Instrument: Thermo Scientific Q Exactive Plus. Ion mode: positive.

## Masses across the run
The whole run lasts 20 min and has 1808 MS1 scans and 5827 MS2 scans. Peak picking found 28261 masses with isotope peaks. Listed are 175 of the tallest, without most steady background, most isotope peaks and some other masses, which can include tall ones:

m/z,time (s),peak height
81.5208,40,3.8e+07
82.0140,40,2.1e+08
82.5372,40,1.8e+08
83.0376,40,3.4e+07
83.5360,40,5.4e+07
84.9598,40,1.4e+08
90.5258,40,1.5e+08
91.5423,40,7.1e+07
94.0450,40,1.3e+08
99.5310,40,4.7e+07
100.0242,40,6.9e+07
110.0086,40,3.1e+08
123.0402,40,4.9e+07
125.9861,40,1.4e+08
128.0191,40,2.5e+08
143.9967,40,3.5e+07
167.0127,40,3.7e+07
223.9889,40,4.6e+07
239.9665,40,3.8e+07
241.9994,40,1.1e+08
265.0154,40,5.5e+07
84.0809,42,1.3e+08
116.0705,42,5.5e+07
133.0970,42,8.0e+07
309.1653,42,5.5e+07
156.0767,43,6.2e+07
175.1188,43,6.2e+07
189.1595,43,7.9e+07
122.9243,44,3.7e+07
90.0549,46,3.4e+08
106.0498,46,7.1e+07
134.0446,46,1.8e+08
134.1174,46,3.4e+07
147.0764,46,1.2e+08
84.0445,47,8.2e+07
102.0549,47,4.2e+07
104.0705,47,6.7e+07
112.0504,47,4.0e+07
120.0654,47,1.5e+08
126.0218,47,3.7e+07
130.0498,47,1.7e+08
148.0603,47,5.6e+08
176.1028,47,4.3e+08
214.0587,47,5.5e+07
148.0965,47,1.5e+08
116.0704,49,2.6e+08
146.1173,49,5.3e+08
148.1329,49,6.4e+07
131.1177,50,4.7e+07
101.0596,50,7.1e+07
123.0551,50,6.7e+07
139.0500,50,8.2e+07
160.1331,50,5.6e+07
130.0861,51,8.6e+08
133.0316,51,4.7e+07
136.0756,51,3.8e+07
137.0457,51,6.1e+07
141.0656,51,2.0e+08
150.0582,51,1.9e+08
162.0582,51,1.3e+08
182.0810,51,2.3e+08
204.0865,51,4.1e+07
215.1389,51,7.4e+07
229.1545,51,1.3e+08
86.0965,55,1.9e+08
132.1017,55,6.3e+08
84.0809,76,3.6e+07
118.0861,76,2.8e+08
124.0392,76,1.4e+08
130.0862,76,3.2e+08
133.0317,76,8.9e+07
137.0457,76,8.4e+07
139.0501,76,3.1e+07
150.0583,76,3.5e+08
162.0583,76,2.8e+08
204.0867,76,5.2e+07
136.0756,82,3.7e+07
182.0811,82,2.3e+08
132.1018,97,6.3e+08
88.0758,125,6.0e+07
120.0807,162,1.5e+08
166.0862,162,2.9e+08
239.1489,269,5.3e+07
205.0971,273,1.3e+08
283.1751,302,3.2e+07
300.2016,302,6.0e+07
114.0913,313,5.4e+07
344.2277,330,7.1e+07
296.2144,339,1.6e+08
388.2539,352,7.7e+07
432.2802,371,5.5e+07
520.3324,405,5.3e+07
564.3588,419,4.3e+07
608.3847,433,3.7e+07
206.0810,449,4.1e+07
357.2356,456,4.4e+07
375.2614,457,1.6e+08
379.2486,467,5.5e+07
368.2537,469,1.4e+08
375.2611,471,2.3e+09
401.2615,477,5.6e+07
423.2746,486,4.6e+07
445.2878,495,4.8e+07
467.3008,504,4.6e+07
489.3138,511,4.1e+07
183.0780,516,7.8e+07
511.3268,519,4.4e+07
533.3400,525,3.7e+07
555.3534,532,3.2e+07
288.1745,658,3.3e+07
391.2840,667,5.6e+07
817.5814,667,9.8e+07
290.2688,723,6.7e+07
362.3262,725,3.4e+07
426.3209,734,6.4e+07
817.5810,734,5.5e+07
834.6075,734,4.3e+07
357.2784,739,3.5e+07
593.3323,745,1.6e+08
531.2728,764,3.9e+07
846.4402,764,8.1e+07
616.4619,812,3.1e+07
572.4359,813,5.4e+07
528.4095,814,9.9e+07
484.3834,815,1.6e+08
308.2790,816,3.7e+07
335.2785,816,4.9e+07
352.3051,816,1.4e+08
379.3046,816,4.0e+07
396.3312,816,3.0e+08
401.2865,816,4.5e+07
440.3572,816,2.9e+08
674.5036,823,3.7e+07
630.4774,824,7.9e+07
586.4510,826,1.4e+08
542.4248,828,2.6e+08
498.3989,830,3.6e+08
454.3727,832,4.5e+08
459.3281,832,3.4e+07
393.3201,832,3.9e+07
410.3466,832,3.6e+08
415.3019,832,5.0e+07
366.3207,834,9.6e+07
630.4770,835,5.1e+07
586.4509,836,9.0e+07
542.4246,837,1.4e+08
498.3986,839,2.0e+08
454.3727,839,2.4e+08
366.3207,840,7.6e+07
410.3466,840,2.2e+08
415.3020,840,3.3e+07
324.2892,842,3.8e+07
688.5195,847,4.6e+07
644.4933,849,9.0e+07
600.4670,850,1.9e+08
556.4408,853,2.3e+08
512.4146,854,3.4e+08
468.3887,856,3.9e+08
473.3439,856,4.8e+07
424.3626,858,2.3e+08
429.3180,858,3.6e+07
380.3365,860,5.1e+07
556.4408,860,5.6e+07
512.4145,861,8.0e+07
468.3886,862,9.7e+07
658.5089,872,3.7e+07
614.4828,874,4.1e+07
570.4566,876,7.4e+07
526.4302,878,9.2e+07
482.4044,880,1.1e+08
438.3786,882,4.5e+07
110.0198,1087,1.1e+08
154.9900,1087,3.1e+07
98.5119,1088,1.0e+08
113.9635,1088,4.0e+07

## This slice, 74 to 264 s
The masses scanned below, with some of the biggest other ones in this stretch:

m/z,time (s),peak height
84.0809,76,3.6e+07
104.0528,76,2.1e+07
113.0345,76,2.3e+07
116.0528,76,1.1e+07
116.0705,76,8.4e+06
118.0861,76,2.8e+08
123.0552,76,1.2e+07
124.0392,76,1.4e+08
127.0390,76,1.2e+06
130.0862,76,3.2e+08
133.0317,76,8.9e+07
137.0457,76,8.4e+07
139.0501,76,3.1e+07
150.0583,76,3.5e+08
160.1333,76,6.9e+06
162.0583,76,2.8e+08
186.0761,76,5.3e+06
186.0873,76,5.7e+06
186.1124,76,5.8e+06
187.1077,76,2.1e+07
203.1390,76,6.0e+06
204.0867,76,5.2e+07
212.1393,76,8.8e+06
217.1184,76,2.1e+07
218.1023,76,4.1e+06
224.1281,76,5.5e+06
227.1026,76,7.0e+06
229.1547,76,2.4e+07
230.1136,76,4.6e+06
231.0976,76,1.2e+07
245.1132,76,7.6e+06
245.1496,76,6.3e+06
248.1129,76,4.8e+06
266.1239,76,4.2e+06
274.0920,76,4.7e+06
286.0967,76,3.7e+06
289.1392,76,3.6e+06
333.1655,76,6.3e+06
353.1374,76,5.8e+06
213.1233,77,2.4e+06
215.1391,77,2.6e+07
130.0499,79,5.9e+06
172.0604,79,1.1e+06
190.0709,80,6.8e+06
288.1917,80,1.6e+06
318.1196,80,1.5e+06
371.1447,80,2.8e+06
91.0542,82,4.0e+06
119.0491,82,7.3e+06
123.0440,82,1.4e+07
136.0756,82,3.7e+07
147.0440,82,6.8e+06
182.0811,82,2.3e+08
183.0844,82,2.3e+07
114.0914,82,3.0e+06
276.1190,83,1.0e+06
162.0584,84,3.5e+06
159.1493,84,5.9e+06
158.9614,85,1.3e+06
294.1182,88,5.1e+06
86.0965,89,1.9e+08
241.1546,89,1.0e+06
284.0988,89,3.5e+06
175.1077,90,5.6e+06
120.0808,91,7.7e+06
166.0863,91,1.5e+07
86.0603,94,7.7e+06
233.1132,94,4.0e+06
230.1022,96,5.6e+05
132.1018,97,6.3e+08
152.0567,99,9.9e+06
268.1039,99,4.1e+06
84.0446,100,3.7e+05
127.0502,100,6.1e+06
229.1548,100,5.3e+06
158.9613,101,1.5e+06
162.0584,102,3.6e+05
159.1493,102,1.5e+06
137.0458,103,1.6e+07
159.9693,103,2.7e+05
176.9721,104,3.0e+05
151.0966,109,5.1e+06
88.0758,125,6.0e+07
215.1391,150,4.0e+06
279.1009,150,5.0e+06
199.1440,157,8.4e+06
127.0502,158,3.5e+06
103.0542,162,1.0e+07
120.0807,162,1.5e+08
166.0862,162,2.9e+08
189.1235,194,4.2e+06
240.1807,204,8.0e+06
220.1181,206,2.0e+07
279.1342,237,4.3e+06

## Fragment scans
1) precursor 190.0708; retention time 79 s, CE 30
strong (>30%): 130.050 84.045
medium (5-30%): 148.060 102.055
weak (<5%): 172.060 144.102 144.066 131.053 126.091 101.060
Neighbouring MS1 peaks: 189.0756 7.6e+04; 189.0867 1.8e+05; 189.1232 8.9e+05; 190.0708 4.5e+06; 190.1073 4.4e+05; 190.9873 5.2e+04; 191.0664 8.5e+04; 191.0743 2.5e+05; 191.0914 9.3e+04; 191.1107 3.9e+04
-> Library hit: N-acetyl-dl-glutamic acid; C7H11NO5; [M+H]+; CC(=O)NC(CCC(=O)O)C(=O)O.
Peak assignments:
- 84.045 C4H6NO+
- 102.055 C4H8NO2+
- 130.050 C5H8NO3+ (piece *CC(NC(C)=O)C(=O)O)
- 144.066 C6H10NO3+
- 148.060 C5H10NO4+
- 172.060 C7H10NO4+

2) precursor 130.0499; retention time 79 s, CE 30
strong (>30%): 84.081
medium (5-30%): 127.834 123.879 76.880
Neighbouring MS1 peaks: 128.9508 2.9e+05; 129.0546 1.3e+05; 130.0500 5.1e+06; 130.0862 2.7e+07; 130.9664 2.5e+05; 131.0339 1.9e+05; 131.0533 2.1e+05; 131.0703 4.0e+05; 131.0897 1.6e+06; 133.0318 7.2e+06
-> Comes out with scan 1, which has this ion among its fragments, so it may be a piece broken off in the ion source. Going by this scan only: Best ion formula, uncertain: C5H8NO3+. Much of the strong signal is not assigned to this ion. The spectrum may be mixed.

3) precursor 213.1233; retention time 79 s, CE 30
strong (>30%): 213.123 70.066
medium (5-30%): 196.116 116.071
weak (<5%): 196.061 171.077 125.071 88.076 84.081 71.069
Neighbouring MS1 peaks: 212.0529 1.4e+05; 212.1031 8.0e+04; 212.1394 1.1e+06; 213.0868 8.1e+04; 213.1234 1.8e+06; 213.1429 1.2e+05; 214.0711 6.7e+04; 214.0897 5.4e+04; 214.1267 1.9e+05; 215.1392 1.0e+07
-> [M+H]+ of C10H16N2O3; probably Pro-Pro, O=C(O)C1CCCN1C(=O)C1CCCN1 or a near isomer. (p = 0.73).
Peak assignments:
- 70.066 C4H8N+
- 116.071 C5H10NO2+
- 213.123 C10H17N2O3+ precursor

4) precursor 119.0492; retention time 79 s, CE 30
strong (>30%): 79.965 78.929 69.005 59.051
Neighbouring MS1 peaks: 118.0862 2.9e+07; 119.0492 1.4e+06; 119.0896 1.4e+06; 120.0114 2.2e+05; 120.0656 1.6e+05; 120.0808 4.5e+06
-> Best ion formula, uncertain: C8H7O+. Much of the strong signal is not assigned to this ion. The spectrum may be mixed.

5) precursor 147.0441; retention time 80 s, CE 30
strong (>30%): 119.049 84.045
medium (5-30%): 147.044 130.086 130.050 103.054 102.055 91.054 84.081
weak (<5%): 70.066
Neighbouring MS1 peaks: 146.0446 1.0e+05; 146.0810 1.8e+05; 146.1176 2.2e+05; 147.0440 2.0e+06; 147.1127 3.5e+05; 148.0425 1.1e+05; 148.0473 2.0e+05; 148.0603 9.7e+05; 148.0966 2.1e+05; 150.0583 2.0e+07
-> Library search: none. No formula scored well. Precursor loses CO to 119.049. By mass alone: 103.054 C8H7+, 91.054 C7H7+, 84.081 C5H10N+, 84.045 C4H6NO+. Often a marker: 91.054 (benzyl or tropylium), 84.081 (lysine or pipecolate immonium), 84.045 (glutamate or glutamine fragment); isomers are possible.

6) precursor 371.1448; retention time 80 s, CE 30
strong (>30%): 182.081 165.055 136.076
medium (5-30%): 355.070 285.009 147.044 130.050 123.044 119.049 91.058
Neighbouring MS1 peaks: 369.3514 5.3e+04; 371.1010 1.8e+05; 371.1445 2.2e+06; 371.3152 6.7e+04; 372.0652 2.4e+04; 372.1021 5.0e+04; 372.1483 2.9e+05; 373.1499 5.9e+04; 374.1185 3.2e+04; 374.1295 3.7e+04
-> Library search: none. Formula candidates: C16H23N2O8+ 0.44. By mass alone: 136.076 C8H10NO+, 130.050 C5H8NO3+, 123.044 C7H7O2+. Often a marker: 136.076 (tyrosine immonium); isomers are possible.

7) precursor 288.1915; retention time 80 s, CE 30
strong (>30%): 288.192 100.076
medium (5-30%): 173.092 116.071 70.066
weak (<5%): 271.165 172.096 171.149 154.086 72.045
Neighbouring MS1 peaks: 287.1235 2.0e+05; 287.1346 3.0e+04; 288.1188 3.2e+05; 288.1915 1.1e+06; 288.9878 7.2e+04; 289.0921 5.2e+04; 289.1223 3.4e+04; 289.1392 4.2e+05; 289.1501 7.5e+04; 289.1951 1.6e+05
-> [M+H]+ of C13H25N3O4, probably N1-acetyl,N8-succinylspermidine, CC(=O)NCCCNCCCCNC(=O)CCC(=O)O. (p = 0.72).
Peak assignments:
- 70.066 C4H8N+
- 100.076 C5H10NO+ (piece *CCCNC(C)=O)
- 116.071 C5H10NO2+
- 172.096 C8H14NO3+ (piece *CCCCNC(=O)CCC(=O)O)
- 173.092 C7H13N2O3+
- 271.165 C13H23N2O4+
- 288.192 C13H26N3O4+ precursor
Ranked candidates for C13H25N3O4 [M+H]+:
- N1-acetyl,N8-succinylspermidine, CC(=O)NCCCNCCCCNC(=O)CCC(=O)O, p=0.72
- N1-succinyl,N8-acetylspermidine, CC(=O)NCCCCNCCCNC(=O)CCC(=O)O, p=0.06
- not listed, p=0.22

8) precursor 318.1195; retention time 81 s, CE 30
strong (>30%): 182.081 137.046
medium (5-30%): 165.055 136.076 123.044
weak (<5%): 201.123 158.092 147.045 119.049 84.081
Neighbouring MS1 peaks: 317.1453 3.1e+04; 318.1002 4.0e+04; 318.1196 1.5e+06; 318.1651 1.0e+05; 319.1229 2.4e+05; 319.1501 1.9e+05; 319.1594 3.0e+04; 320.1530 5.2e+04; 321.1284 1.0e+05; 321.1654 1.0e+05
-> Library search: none. Formula candidates: C14H16N5O4+ 0.86; C14H24NO3S2+ 0.14. If right, neutral C14H15N5O4, [M+H]+. If C14H16N5O4+: fragments: 182.081 C9H12NO3+, 165.055 C9H9O3+, 158.092 C6H12N3O2+, 137.046 C5H5N4O+, 136.076 C8H10NO+, 123.044 C7H7O2+.

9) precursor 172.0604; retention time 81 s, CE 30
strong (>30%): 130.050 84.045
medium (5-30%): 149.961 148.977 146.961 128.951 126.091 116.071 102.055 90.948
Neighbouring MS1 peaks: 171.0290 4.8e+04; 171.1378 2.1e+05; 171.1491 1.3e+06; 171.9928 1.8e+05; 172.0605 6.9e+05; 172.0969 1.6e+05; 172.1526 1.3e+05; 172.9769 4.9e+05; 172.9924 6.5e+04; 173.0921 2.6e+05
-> Elutes with scan 1, and together they fit one molecule, C7H11NO5, as [M+H]+ there and [M+H-H2O]+ here. Tentatively N-acetyl-dl-glutamic acid, CC(=O)NC(CCC(=O)O)C(=O)O (C7H11NO5, [M+H-H2O]+). (p = 0.63).
Peak assignments:
- 84.045 C4H6NO+
- 102.055 C4H8NO2+
- 116.071 C5H10NO2+
- 130.050 C5H8NO3+
Ranked candidates for C7H11NO5 [M+H-H2O]+:
- N-acetyl-dl-glutamic acid, CC(=O)NC(CCC(=O)O)C(=O)O, p=0.63
- not listed, p=0.37

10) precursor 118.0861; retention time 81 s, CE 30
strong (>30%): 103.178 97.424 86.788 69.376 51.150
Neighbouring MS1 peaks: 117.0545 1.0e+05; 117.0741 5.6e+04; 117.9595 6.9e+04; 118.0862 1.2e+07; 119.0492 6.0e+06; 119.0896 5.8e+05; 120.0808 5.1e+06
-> Best ion formula, uncertain: C5H12NO2+. Possibly formed in the source. Much of the strong signal is not assigned to this ion.

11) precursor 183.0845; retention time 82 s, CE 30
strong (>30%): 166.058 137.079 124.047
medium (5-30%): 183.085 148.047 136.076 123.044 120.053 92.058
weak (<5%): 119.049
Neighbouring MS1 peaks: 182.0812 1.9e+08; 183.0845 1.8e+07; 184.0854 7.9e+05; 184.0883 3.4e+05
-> Ion formula C9H12NO3+; adduct and structure open. The selected precursor is its M+1 isotope peak.

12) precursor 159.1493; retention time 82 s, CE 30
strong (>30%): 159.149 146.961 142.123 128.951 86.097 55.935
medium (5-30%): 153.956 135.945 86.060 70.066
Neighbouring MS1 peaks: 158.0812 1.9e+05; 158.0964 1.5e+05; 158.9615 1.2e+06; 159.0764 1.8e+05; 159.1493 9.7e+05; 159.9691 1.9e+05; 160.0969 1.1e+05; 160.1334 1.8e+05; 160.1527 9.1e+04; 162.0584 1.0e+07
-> [M+H]+ of C8H18N2O, probably C3:0 Cadaverine, CCC(=O)NCCCCCN. Much of the strong signal is not assigned to this ion. The spectrum may be mixed.

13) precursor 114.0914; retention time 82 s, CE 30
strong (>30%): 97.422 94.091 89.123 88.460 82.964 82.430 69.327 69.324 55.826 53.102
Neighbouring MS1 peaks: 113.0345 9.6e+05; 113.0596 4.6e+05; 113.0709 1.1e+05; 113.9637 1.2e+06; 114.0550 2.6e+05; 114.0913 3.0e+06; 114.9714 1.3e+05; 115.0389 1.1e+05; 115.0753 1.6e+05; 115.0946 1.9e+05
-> Best ion formula, uncertain: C6H12NO+. Much of the strong signal is not assigned to this ion.

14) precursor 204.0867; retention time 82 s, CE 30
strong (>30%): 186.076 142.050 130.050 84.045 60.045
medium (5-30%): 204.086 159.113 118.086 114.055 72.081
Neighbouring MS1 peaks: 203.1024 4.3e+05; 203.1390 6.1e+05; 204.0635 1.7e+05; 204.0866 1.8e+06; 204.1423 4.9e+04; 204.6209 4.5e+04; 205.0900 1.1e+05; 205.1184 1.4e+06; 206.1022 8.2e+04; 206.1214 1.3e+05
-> Likely formula C8H13NO5 ([M+H]+, ion C8H14NO5+). (p = 0.84). Likely class: Carboxylic acids and derivatives.
Peak assignments:
- 60.045 C2H6NO+
- 72.081 C4H10N+
- 84.045 C4H6NO+
- 114.055 C5H8NO2+
- 118.086 C5H12NO2+
- 130.050 C5H8NO3+
- 142.050 C6H8NO3+
- 186.076 C8H12NO4+
- 204.086 C8H14NO5+ precursor

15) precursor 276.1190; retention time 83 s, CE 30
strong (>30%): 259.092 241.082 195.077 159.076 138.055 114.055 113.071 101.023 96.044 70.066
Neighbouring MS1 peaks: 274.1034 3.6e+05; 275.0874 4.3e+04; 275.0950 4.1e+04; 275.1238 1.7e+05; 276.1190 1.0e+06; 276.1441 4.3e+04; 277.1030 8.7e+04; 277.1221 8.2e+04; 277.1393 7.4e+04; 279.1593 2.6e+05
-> [M+H]+ of C10H17N3O6, probably N(2)-succinyl-citrulline, NC(=O)NCCCC(NC(=O)CCC(=O)O)C(=O)O. (p = 0.82). Likely class: Carboxylic acids and derivatives.
Peak assignments:
- 70.066 C4H8N+
- 96.044 C5H6NO+
- 101.023 C4H5O3+ (piece *C(=O)CCC(=O)O)
- 113.071 C5H9N2O+
- 114.055 C5H8NO2+
- 138.055 C7H8NO2+
- 159.076 C6H11N2O3+ (piece *C(CCCNC(N)=O)C(=O)O)
- 195.077 C9H11N2O3+
- 241.082 C10H13N2O5+
- 259.092 C10H15N2O6+
Ranked candidates for C10H17N3O6 [M+H]+:
- N(2)-succinyl-citrulline, NC(=O)NCCCC(NC(=O)CCC(=O)O)C(=O)O, p=0.82
- not listed, p=0.18

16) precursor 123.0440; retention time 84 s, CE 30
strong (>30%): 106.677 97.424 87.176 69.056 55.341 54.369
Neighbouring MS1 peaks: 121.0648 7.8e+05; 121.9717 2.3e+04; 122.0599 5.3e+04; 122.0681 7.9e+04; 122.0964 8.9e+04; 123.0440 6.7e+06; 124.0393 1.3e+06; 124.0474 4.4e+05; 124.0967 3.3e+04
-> Ion formula C7H7O2+; adduct and structure open. Possibly formed in the source. Much of the strong signal is not assigned to this ion.

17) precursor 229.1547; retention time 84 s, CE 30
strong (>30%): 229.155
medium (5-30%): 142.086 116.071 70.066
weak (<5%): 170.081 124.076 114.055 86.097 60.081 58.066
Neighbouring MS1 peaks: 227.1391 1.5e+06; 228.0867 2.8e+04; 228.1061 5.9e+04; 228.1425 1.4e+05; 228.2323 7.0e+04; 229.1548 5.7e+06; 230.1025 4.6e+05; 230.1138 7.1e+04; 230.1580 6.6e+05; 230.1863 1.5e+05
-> Tentatively Tmap, CC(C(=O)N1CCCC1C(=O)[O-])[N+](C)(C)C (C11H21N2O3, [M]+). (p = 0.68).
Peak assignments:
- 58.066 C3H8N+
- 60.081 C3H10N+
- 70.066 C4H8N+
- 86.097 C5H12N+
- 114.055 C5H8NO2+
- 116.071 C5H10NO2+
- 124.076 C7H10NO+
- 142.086 C7H12NO2+
- 170.081 C8H12NO3+
- 229.155 C11H21N2O3+ precursor
Ranked candidates for C11H20N2O3 [M]+:
- Tmap, CC(C(=O)N1CCCC1C(=O)[O-])[N+](C)(C)C, p=0.68
- not listed, p=0.32

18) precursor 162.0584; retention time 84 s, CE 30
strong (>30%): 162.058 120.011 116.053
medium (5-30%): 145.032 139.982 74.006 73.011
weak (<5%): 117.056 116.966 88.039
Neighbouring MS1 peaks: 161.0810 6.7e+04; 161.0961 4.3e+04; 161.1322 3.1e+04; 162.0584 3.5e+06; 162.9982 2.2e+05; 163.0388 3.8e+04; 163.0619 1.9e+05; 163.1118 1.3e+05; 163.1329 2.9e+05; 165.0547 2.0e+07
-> Tentatively S-allyl-L-cysteine, C=CCSCC(N)C(=O)O (C6H11NO2S, [M+H]+). (p = 0.58).
Peak assignments:
- 73.011 C3H5S+
- 74.006 C2H4NS+
- 116.053 C5H10NS+
- 120.011 C3H6NO2S+
- 145.032 C6H9O2S+
- 162.058 C6H12NO2S+ precursor
Ranked candidates for C6H11NO2S [M+H]+:
- S-allyl-L-cysteine, C=CCSCC(N)C(=O)O, p=0.58
- 6-methylthiomorpholine-3-carboxylic acid, CC1CNC(C(=O)O)CS1, p=0.05
- 5-methylthiomorpholine-3-carboxylic acid, CC1CSCC(C(=O)O)N1, p=0.03
- not listed, p=0.34

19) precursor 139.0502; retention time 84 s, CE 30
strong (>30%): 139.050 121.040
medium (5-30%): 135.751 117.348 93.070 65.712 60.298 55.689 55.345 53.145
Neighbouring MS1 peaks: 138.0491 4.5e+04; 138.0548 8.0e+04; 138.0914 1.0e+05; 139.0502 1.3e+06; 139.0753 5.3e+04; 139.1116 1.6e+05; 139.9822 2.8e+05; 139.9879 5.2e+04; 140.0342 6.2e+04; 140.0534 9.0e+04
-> Likely formula C6H6N2O2 ([M+H]+, ion C6H7N2O2+).

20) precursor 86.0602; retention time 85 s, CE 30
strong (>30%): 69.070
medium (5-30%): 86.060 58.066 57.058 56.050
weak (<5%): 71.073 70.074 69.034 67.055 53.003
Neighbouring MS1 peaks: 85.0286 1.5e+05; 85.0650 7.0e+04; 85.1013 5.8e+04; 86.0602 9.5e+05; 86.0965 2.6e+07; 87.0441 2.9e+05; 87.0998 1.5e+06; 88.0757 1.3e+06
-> Ion formula C4H8NO+; adduct and structure open. A better scan would help confirm this. The spectrum may be mixed.

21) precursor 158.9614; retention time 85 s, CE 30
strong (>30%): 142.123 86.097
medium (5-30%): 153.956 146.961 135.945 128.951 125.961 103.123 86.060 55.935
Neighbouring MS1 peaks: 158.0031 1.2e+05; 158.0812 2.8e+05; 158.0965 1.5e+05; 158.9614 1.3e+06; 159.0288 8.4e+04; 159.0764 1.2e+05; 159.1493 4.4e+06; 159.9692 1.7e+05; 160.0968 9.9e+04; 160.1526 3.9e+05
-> Likely salt cluster ion. A better scan would help confirm this. (p = 0.78) The spectrum may be mixed.

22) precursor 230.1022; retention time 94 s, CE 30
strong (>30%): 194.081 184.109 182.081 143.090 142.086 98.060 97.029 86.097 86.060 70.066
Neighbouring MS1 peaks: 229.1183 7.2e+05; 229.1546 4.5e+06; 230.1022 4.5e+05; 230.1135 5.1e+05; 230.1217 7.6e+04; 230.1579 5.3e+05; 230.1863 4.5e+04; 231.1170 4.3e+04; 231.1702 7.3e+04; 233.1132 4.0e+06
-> Best ion formula, uncertain: C10H16NO5+. (p = 0.74) The spectrum may be mixed.
Peak assignments:
- 70.066 C4H8N+
- 86.060 C4H8NO+
- 86.097 C5H12N+
- 97.029 C5H5O2+
- 98.060 C5H8NO+
- 142.086 C7H12NO2+
- 182.081 C9H12NO3+
- 194.081 C10H12NO3+

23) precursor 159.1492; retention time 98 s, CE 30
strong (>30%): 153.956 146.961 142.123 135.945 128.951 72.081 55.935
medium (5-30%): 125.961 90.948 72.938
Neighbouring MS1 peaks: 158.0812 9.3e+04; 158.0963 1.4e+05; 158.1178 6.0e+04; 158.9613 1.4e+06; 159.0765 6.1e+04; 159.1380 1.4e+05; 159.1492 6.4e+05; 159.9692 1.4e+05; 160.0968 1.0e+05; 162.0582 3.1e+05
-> Likely formula C8H18N2O ([M+H]+, ion C8H19N2O+). Much of the strong signal is not assigned to this ion. The spectrum may be mixed.

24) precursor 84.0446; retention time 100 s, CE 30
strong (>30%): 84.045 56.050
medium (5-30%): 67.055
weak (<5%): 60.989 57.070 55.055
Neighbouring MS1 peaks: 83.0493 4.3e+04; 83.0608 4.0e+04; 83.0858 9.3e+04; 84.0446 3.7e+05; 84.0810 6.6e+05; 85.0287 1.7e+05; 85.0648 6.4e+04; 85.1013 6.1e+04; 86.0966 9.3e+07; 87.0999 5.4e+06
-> Likely formula C4H5NO ([M+H]+, ion C4H6NO+). (p = 0.80) The spectrum may be mixed.
Peak assignments:
- 56.050 C3H6N+
- 84.045 C4H6NO+ precursor

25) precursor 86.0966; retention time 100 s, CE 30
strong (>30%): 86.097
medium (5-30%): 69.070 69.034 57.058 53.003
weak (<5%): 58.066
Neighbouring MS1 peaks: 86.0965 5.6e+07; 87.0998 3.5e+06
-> Likely formula C5H11N ([M+H]+, ion C5H12N+). (p = 0.88).
Peak assignments:
- 58.066 C3H8N+
- 69.070 C5H9+
- 86.097 C5H12N+ precursor
Ranked candidates for C5H11N [M+H]+:
- Piperidine, C1CCNCC1, p=0.43
- pentan-2-imine, CCCC(C)=N, p=0.14
- 2-methylbutan-1-imine, CCC(C)C=N, p=0.05
- 2-Methylpyrrolidine, CC1CCCN1, p=0.03
- not listed, p=0.35

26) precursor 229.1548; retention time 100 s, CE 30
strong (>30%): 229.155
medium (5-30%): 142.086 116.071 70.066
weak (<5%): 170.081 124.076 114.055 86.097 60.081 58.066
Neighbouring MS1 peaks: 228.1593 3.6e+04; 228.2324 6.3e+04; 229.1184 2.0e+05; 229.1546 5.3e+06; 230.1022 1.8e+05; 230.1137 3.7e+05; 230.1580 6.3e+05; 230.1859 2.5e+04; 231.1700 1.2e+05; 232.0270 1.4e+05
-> Tentatively Tmap, CC(C(=O)N1CCCC1C(=O)[O-])[N+](C)(C)C (C11H21N2O3, [M]+). (p = 0.68).
Peak assignments:
- 58.066 C3H8N+
- 60.081 C3H10N+
- 70.066 C4H8N+
- 86.097 C5H12N+
- 114.055 C5H8NO2+
- 116.071 C5H10NO2+
- 124.076 C7H10NO+
- 142.086 C7H12NO2+
- 170.081 C8H12NO3+
- 229.155 C11H21N2O3+ precursor
Ranked candidates for C11H20N2O3 [M]+:
- Tmap, CC(C(=O)N1CCCC1C(=O)[O-])[N+](C)(C)C, p=0.68
- not listed, p=0.32

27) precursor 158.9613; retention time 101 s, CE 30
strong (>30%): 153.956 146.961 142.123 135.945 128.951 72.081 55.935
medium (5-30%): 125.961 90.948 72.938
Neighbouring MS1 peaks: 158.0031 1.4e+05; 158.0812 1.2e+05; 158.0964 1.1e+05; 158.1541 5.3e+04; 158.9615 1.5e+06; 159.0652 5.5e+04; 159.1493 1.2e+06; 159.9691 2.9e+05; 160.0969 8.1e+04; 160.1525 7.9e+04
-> Likely salt cluster ion. (p = 0.97)

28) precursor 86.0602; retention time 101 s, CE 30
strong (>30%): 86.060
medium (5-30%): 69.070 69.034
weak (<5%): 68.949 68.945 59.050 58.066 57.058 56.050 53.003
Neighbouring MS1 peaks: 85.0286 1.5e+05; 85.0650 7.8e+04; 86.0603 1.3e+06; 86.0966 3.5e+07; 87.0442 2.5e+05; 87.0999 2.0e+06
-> Likely formula C4H7NO ([M+H]+, ion C4H8NO+). The spectrum may be mixed.

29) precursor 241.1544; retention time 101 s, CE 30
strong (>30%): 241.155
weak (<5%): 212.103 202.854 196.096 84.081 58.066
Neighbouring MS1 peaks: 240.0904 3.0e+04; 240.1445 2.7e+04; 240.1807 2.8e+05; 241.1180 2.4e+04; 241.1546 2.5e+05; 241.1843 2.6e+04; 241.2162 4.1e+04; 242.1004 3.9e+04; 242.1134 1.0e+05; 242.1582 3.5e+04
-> Best ion formula, uncertain: C12H21N2O3+. (p = 0.88).
Peak assignments:
- 58.066 C3H8N+
- 84.081 C5H10N+
- 196.096 C10H14NO3+
- 241.155 C12H21N2O3+ precursor

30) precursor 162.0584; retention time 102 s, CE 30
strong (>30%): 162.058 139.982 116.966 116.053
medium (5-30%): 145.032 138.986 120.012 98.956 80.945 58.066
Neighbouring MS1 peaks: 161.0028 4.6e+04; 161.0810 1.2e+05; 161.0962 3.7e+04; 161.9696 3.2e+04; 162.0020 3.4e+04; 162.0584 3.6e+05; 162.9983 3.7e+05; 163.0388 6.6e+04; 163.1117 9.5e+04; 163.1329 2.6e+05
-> Best ion formula, uncertain: C6H12NO2S+. The call may need more than this one scan. Much of the strong signal is not assigned to this ion.

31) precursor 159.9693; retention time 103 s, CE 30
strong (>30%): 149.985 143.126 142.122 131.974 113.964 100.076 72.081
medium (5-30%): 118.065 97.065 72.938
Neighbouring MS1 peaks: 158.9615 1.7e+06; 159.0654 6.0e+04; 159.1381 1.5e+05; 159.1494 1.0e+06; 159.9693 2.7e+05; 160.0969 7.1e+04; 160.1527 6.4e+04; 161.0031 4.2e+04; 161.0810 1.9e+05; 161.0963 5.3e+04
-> Probably not a sample metabolite as such: iron adduct ion, FeC4H5N2Na+. (p = 0.97) The spectrum may be mixed.

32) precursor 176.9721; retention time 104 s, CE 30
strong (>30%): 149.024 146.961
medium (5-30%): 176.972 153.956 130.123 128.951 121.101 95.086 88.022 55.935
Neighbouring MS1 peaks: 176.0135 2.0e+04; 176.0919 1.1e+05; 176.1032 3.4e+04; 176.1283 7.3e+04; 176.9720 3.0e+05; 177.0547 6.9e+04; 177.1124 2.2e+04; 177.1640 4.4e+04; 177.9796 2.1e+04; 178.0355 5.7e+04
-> Likely inorganic or metal-containing ion. (p = 0.80)

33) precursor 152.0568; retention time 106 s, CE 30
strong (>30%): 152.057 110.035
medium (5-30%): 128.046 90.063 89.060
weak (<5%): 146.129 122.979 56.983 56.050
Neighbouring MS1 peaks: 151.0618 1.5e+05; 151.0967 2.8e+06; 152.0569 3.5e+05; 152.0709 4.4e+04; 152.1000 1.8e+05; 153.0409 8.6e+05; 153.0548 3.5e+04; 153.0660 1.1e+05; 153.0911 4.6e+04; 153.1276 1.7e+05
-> Best ion formula, uncertain: C5H6N5O+.

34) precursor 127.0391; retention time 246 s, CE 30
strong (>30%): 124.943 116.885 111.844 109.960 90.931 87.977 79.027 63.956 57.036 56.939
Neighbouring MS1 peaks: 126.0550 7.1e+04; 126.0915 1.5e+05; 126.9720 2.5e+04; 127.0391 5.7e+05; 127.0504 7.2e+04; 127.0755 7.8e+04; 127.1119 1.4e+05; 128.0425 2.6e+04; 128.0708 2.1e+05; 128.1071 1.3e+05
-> Ion formula C6H7O3+; adduct and structure open. This ion alone may not settle the call. Much of the strong signal is not assigned to this ion.

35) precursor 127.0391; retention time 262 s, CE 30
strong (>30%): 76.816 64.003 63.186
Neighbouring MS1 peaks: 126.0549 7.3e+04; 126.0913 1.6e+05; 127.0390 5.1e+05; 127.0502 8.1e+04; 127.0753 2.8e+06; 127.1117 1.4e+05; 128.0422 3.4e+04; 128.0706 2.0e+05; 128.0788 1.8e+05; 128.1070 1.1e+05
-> Best ion formula, uncertain: C6H7O3+. This ion alone may not settle the call. Much of the strong signal is not assigned to this ion. The spectrum may be mixed.

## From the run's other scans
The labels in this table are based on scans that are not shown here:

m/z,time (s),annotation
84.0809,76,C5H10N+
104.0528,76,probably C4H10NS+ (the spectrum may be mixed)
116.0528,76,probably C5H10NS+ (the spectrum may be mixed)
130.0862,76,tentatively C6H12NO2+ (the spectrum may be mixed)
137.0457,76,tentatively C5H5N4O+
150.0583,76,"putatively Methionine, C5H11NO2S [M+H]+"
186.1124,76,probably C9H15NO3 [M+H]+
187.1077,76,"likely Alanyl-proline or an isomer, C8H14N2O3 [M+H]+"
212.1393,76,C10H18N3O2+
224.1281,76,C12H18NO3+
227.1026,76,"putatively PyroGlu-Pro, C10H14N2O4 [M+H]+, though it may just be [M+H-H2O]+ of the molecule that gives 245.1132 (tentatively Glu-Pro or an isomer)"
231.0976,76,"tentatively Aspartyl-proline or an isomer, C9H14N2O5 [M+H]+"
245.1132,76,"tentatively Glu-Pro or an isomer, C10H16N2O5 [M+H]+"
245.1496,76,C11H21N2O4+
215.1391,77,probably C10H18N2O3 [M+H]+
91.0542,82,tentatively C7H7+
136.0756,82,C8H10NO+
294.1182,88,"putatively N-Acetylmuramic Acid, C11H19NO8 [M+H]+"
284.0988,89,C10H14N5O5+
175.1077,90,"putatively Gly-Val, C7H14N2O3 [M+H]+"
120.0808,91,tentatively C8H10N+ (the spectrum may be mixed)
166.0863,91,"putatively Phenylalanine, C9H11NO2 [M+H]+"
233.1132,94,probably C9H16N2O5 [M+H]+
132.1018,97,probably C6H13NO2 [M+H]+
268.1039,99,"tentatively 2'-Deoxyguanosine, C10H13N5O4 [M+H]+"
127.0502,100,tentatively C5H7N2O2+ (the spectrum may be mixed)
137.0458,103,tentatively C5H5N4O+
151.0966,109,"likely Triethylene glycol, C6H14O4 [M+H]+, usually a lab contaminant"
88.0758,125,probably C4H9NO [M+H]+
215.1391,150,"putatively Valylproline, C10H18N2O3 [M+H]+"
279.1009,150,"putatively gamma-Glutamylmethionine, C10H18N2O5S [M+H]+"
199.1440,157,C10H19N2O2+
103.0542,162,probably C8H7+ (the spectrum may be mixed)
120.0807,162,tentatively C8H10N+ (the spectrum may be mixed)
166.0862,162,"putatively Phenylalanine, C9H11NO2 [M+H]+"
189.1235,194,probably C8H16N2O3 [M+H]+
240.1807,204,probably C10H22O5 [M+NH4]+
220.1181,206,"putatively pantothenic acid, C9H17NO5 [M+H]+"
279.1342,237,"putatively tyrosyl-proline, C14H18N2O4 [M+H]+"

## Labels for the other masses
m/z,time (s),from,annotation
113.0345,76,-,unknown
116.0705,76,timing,probably an in-source fragment of the molecule that gives 229.1547 (tentatively Tmap)
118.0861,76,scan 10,tentatively C5H12NO2+ (the spectrum may be mixed)
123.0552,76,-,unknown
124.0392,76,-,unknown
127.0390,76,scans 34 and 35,probably C6H7O3+ (the spectrum may be mixed)
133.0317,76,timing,probably [M+H-NH3]+ of the molecule that gives 150.0583 (putatively Methionine)
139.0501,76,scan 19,probably C6H6N2O2 [M+H]+
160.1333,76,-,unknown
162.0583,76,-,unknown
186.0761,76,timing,probably [M+H-H2O]+ of the molecule that gives 204.0867 (C8H13NO5)
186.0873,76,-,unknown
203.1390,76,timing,probably [M+NH4]+ of the molecule that gives 186.1124 (C9H15NO3)
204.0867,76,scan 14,probably C8H13NO5 [M+H]+
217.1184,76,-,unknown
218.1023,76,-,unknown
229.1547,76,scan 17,"tentatively Tmap, C11H21N2O3 [M]+"
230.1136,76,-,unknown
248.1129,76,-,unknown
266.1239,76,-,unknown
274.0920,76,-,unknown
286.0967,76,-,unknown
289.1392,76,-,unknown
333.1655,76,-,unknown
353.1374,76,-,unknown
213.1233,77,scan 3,"likely Pro-Pro or an isomer, C10H16N2O3 [M+H]+"
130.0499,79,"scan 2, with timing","C5H8NO3+, probably an in-source fragment of the molecule that gives 190.0709 (putatively N-acetyl-dl-glutamic acid)"
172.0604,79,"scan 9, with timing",probably [M+H-H2O]+ of the molecule that gives 190.0709 (putatively N-acetyl-dl-glutamic acid)
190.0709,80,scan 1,"putatively N-acetyl-dl-glutamic acid, C7H11NO5 [M+H]+"
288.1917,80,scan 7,"likely N1-acetyl,N8-succinylspermidine, C13H25N3O4 [M+H]+"
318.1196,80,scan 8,unknown
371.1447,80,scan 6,unknown
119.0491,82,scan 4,tentatively C8H7O+ (the spectrum may be mixed)
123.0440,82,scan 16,probably C7H7O2+ (the spectrum may be mixed)
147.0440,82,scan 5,unknown
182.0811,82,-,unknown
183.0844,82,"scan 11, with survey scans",probably an isotope peak of 182.0811
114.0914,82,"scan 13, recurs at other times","tentatively C6H12NO+ (the spectrum may be mixed) (perhaps background, or a peak's tail)"
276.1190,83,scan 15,"likely N(2)-succinyl-citrulline, C10H17N3O6 [M+H]+"
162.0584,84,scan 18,"tentatively S-allyl-L-cysteine, C6H11NO2S [M+H]+"
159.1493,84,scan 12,"likely C3:0 Cadaverine, C8H18N2O [M+H]+ (the spectrum may be mixed)"
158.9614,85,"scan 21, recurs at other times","probably a salt cluster ion (perhaps background, or a peak's tail)"
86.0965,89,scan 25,probably C5H11N [M+H]+
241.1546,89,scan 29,tentatively C12H21N2O3+
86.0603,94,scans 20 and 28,probably C4H7NO [M+H]+ (the spectrum may be mixed)
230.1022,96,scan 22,tentatively C10H16NO5+ (the spectrum may be mixed)
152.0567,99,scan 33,tentatively C5H6N5O+
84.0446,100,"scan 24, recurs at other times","probably C4H5NO [M+H]+ (the spectrum may be mixed) (perhaps background, or a peak's tail)"
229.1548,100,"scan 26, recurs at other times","tentatively Tmap, C11H21N2O3 [M]+ (perhaps background, or a peak's tail)"
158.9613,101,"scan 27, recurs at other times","probably a salt cluster ion (perhaps background, or a peak's tail)"
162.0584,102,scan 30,tentatively C6H12NO2S+ (the spectrum may be mixed)
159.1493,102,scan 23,probably C8H18N2O [M+H]+ (the spectrum may be mixed)
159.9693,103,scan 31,probably an iron adduct ion
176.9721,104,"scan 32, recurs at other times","probably an inorganic or metal-containing ion (perhaps background, or a peak's tail)"
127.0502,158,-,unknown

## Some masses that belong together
- At 76 s, 2 masses probably come from one molecule, putatively Methionine (C5H11NO2S): 150.0583 [M+H]+ and 133.0317 [M+H-NH3]+.
- At 76 s, 2 masses probably come from one molecule, tentatively Tmap (C11H21N2O3): 229.1547 [M]+ and 116.0705 fragment.
- At 76 s, 2 masses probably come from one molecule, C8H13NO5: 204.0867 [M+H]+ and 186.0761 [M+H-H2O]+.
- At 76 s, 2 masses probably come from one molecule, C9H15NO3: 186.1124 [M+H]+ and 203.1390 [M+NH4]+.
- At 80 s, 3 masses probably come from one molecule, putatively N-acetyl-dl-glutamic acid (C7H11NO5): 190.0709 [M+H]+, 172.0604 [M+H-H2O]+ and 130.0499 fragment.